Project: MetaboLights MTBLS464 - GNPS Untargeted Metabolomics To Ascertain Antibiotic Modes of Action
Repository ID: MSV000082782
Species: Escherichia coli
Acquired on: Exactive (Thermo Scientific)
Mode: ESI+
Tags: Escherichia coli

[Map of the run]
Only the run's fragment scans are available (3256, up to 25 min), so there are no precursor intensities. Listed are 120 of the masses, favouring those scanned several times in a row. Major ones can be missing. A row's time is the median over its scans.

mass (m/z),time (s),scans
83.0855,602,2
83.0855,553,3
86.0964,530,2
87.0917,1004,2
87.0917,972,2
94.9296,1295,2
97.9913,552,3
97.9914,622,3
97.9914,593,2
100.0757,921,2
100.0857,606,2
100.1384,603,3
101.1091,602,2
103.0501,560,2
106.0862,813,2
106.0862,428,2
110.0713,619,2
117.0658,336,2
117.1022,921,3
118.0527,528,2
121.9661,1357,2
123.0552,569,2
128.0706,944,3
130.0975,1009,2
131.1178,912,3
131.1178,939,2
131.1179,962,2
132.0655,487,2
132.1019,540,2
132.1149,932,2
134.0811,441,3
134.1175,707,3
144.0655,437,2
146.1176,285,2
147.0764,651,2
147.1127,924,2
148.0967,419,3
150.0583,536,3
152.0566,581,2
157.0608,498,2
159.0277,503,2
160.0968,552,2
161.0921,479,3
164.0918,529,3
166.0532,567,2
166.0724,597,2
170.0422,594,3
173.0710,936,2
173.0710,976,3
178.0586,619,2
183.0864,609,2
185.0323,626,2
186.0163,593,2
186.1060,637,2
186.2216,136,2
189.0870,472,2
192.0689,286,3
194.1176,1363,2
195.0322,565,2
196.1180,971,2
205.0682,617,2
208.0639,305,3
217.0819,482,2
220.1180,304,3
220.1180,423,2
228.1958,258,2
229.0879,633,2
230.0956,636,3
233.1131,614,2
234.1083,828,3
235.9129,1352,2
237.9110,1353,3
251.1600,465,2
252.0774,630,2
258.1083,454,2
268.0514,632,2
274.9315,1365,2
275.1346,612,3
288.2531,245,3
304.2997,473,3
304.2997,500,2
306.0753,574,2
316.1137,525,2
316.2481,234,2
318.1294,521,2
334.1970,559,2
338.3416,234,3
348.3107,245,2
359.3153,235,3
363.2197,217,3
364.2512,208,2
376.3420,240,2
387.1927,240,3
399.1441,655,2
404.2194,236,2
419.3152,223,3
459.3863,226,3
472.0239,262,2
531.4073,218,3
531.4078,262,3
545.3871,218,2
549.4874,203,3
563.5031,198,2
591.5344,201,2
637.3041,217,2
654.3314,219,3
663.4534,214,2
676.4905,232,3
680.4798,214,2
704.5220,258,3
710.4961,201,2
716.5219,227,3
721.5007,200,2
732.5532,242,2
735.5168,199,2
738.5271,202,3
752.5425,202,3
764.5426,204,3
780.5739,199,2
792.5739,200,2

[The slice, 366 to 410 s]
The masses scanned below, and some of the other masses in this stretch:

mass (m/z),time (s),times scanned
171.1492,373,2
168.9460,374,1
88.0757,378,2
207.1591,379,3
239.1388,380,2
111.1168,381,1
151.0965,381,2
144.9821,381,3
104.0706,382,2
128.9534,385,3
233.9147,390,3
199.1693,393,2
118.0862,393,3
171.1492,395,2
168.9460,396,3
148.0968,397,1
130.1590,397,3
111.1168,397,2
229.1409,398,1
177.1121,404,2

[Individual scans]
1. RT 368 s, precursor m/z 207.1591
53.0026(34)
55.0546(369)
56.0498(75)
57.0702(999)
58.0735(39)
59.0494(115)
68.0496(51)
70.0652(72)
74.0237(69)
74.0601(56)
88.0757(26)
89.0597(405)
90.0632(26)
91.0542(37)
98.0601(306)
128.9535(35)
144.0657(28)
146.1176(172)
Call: C10H23O4+; most likely C10H22O4 as [M+H]+. No structure assigned. Class: Organooxygen compounds. A better scan would help confirm this.
Annotated peaks:
55.0546 = C4H7+
57.0702 = C4H9+
59.0494 = C3H7O+
89.0597 = C4H9O2+
Chance of each structure for C10H22O4 [M+H]+:
Triethylene glycol monobutyl ether, CCCCOCCOCCOCCO (0.44)
not listed (0.56)

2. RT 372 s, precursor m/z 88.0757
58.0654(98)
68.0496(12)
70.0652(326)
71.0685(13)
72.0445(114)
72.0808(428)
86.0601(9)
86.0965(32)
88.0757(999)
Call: Composition C4H10NO+; not identified further. May be an in-source fragment.
Annotated peaks:
58.0654 = C3H8N+
70.0652 = C4H8N+
72.0445 = C3H6NO+
88.0757 = precursor

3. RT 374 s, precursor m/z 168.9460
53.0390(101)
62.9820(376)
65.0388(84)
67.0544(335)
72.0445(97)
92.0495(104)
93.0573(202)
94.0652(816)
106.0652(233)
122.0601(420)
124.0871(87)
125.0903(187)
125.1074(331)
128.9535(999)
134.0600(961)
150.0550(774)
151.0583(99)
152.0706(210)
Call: Unknown.

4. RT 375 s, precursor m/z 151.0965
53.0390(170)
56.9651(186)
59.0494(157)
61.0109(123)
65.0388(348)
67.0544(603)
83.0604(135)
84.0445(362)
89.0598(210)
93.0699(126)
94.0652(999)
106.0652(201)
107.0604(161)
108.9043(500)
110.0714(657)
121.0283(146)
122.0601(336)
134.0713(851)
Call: Ion formula probably C6H15O4+. The call may need more than this one scan. Much of the strong signal is not assigned to this ion.

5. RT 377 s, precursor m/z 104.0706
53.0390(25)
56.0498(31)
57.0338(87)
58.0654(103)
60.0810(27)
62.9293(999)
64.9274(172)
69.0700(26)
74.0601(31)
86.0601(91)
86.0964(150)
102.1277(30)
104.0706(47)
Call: C4H10NO2+; most likely C4H9NO2 as [M+H]+. No structure assigned. Much of the strong signal is not assigned to this ion.

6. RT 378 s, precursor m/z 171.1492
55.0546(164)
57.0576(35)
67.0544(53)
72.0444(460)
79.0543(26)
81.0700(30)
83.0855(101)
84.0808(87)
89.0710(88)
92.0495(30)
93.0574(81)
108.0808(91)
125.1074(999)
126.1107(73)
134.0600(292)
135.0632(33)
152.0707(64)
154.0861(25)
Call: C9H19N2O+; most likely C9H18N2O as [M+H]+. No structure assigned.
Annotated peaks:
55.0546 = C4H7+
67.0544 = C5H7+
72.0444 = C3H6NO+
83.0855 = C6H11+
84.0808 = C5H10N+
89.0710 = C3H9N2O+
108.0808 = C7H10N+
125.1074 = C7H13N2+

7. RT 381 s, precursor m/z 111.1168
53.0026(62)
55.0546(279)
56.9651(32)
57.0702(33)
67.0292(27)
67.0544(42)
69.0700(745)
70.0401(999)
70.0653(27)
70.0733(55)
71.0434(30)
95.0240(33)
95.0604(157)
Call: Composition C8H15+; not identified further.

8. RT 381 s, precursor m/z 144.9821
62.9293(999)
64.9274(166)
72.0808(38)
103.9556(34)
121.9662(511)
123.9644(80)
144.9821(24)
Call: Likely inorganic or metal-containing ion. A better scan would help confirm this.

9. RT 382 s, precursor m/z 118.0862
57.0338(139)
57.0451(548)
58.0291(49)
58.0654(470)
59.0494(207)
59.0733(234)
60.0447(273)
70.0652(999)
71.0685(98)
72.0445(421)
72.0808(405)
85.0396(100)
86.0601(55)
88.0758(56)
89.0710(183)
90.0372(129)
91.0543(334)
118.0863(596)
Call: Composition C5H12NO2+; not identified further.
Annotated peaks:
57.0338 = C3H5O+
58.0291 = C2H4NO+
58.0654 = C3H8N+
59.0494 = C3H7O+
60.0447 = C2H6NO+
70.0652 = C4H8N+
72.0445 = C3H6NO+
72.0808 = C4H10N+
86.0601 = C4H8NO+
88.0758 = C4H10NO+
118.0863 = precursor

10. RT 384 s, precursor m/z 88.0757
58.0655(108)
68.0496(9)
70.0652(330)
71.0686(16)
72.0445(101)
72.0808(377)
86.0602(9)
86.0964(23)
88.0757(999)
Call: Composition C4H10NO+; not identified further. May be an in-source fragment.
Annotated peaks:
58.0655 = C3H8N+
70.0652 = C4H8N+
72.0445 = C3H6NO+
88.0757 = precursor

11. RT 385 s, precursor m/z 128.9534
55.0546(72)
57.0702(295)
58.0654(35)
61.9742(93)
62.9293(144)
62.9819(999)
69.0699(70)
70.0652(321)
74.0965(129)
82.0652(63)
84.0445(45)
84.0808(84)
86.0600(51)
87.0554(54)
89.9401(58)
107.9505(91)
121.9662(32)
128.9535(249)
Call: No confident match or formula.

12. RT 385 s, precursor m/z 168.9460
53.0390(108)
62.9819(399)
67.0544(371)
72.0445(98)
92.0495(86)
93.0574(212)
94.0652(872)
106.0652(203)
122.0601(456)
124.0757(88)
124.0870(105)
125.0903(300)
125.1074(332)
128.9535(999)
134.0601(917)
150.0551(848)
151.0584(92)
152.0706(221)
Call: Unassigned.

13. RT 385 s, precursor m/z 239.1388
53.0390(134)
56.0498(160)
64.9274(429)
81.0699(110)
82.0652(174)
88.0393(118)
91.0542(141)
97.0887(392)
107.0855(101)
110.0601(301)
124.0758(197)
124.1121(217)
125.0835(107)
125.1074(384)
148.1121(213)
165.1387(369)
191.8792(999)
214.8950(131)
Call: Ion formula probably C12H19N2O3+. The call may need more than this one scan.
Annotated peaks:
53.0390 = C4H5+
56.0498 = C3H6N+
81.0699 = C6H9+
82.0652 = C5H8N+
88.0393 = C3H6NO2+
91.0542 = C7H7+
107.0855 = C8H11+
110.0601 = C6H8NO+
124.0758 = C7H10NO+
124.1121 = C8H14N+
125.1074 = C7H13N2+
148.1121 = C10H14N+
165.1387 = C10H17N2+

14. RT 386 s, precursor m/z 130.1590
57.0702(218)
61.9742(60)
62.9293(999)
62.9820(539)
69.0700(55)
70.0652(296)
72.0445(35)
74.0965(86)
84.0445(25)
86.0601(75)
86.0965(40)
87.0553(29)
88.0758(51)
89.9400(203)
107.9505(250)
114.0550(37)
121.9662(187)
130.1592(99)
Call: Ion formula probably C8H20N+. Much of the strong signal is not assigned to this ion.

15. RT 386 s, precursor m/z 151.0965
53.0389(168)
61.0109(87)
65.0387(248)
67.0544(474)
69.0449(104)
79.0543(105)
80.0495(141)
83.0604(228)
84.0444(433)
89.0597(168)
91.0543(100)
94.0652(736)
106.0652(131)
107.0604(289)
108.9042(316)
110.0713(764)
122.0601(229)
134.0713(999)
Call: Ion formula probably C6H15O4+. The call may need more than this one scan. Much of the strong signal is not assigned to this ion.

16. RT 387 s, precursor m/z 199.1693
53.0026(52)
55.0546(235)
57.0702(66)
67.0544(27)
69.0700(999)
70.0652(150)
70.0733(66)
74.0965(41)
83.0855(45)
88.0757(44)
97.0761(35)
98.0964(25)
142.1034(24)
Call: By mass alone: 69.0700 C5H9+, 57.0702 C4H9+, 55.0546 C4H7+.

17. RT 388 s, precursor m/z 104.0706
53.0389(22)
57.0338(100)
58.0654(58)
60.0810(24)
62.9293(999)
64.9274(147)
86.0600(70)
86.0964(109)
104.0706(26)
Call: Composition C4H10NO2+; not identified further. Much of the strong signal is not assigned to this ion.

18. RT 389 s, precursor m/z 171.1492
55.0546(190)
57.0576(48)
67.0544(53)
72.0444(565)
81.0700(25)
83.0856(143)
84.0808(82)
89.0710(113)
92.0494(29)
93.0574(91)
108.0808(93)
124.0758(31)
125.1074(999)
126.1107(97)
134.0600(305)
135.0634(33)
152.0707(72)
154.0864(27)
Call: C9H19N2O+; most likely C9H18N2O as [M+H]+. No structure assigned.
Annotated peaks:
55.0546 = C4H7+
67.0544 = C5H7+
72.0444 = C3H6NO+
83.0856 = C6H11+
84.0808 = C5H10N+
89.0710 = C3H9N2O+
108.0808 = C7H10N+
125.1074 = C7H13N2+

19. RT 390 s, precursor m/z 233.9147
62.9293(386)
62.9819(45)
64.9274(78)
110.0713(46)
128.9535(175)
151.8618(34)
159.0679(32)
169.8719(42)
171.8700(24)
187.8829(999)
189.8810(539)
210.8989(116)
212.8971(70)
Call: Likely inorganic or metal-containing ion.

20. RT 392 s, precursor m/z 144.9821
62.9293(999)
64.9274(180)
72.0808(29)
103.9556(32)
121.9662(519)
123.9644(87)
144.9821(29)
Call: Likely inorganic or metal-containing ion.

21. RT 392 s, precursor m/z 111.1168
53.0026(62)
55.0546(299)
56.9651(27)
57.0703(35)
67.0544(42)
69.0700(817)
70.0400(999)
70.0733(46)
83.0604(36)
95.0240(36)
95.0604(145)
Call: Composition C8H15+; not identified further.

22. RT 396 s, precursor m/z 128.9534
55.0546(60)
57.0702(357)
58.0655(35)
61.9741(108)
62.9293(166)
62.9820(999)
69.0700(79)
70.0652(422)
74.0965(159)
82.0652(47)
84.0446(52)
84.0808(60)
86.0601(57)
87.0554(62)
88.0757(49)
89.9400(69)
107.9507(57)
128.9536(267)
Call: Unassigned.

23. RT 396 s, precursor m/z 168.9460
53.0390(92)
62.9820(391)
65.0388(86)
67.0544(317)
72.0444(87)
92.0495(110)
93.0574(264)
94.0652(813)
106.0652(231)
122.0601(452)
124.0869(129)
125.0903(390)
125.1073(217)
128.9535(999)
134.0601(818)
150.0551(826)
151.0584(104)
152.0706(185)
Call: No annotation.

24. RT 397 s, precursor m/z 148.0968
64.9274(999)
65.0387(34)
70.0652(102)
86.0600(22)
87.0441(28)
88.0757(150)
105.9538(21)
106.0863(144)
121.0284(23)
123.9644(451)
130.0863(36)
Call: Composition C6H14NO3+; not identified further. Much of the strong signal is not assigned to this ion.

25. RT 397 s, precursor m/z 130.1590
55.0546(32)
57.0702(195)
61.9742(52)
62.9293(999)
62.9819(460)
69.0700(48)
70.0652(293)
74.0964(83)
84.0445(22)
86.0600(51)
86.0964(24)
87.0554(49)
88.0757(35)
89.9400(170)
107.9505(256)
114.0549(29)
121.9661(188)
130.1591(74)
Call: Ion formula probably C8H20N+. Much of the strong signal is not assigned to this ion.

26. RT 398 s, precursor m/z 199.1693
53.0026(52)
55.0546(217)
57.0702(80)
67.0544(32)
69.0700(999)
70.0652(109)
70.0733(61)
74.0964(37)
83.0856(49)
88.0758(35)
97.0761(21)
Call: By mass alone: 69.0700 C5H9+, 57.0702 C4H9+, 55.0546 C4H7+.

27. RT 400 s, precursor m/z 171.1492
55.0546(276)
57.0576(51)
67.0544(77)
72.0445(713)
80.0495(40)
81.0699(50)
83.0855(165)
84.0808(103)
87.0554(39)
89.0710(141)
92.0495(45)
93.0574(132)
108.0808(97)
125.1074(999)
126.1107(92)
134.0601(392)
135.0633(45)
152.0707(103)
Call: C9H19N2O+; most likely C9H18N2O as [M+H]+. No structure assigned.
Annotated peaks:
55.0546 = C4H7+
67.0544 = C5H7+
72.0445 = C3H6NO+
80.0495 = C5H6N+
81.0699 = C6H9+
83.0855 = C6H11+
84.0808 = C5H10N+
89.0710 = C3H9N2O+
92.0495 = C6H6N+
93.0574 = C6H7N+•
108.0808 = C7H10N+
125.1074 = C7H13N2+

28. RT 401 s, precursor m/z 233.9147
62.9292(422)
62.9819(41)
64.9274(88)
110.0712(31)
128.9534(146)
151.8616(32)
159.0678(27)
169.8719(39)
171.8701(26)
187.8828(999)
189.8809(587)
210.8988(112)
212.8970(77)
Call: Likely inorganic or metal-containing ion.

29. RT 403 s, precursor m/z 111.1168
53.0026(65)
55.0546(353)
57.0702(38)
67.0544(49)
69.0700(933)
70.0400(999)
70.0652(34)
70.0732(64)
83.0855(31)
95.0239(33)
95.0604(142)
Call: Composition C8H15+; not identified further.
Annotated peaks:
55.0546 = C4H7+
67.0544 = C5H7+
69.0700 = C5H9+

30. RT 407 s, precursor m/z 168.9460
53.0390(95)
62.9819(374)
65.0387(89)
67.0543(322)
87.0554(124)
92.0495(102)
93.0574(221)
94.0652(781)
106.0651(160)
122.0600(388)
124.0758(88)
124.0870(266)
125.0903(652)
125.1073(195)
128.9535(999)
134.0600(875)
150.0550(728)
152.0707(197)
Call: No confident match or formula.

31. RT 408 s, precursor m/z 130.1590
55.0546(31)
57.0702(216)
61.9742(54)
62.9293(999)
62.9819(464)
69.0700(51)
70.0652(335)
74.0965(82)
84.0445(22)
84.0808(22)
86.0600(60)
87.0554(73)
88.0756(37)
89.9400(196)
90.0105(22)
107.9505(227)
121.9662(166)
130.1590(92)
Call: Ion formula probably C8H20N+. Much of the strong signal is not assigned to this ion.

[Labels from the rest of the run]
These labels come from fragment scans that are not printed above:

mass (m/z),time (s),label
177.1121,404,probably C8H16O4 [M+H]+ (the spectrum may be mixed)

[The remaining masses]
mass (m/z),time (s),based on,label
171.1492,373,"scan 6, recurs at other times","probably C9H18N2O [M+H]+ (perhaps background, or a peak's tail)"
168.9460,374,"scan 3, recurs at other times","unknown (perhaps background, or a peak's tail)"
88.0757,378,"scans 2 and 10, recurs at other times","C4H10NO+ (perhaps background, or a peak's tail)"
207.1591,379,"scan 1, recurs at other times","probably C10H22O4 [M+H]+ (perhaps background, or a peak's tail)"
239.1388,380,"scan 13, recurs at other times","tentatively C12H19N2O3+ (perhaps background, or a peak's tail)"
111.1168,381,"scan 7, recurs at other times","probably C8H15+ (perhaps background, or a peak's tail)"
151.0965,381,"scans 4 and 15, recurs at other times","tentatively C6H15O4+ (the spectrum may be mixed) (perhaps background, or a peak's tail)"
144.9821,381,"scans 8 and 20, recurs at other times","probably an inorganic or metal-containing ion (perhaps background, or a peak's tail)"
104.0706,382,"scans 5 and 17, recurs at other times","probably C4H9NO2 [M+H]+ (the spectrum may be mixed) (perhaps background, or a peak's tail)"
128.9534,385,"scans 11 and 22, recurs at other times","unknown (perhaps background, or a peak's tail)"
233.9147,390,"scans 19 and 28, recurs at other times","probably an inorganic or metal-containing ion (perhaps background, or a peak's tail)"
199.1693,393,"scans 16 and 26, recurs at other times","unknown (perhaps background, or a peak's tail)"
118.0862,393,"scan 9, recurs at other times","C5H12NO2+ (perhaps background, or a peak's tail)"
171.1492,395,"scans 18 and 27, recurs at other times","probably C9H18N2O [M+H]+ (perhaps background, or a peak's tail)"
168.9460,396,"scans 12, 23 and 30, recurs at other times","unknown (perhaps background, or a peak's tail)"
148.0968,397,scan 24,probably C6H14NO3+ (the spectrum may be mixed)
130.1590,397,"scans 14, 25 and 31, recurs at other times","tentatively C8H20N+ (the spectrum may be mixed) (perhaps background, or a peak's tail)"
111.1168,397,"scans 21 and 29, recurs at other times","probably C8H15+ (perhaps background, or a peak's tail)"
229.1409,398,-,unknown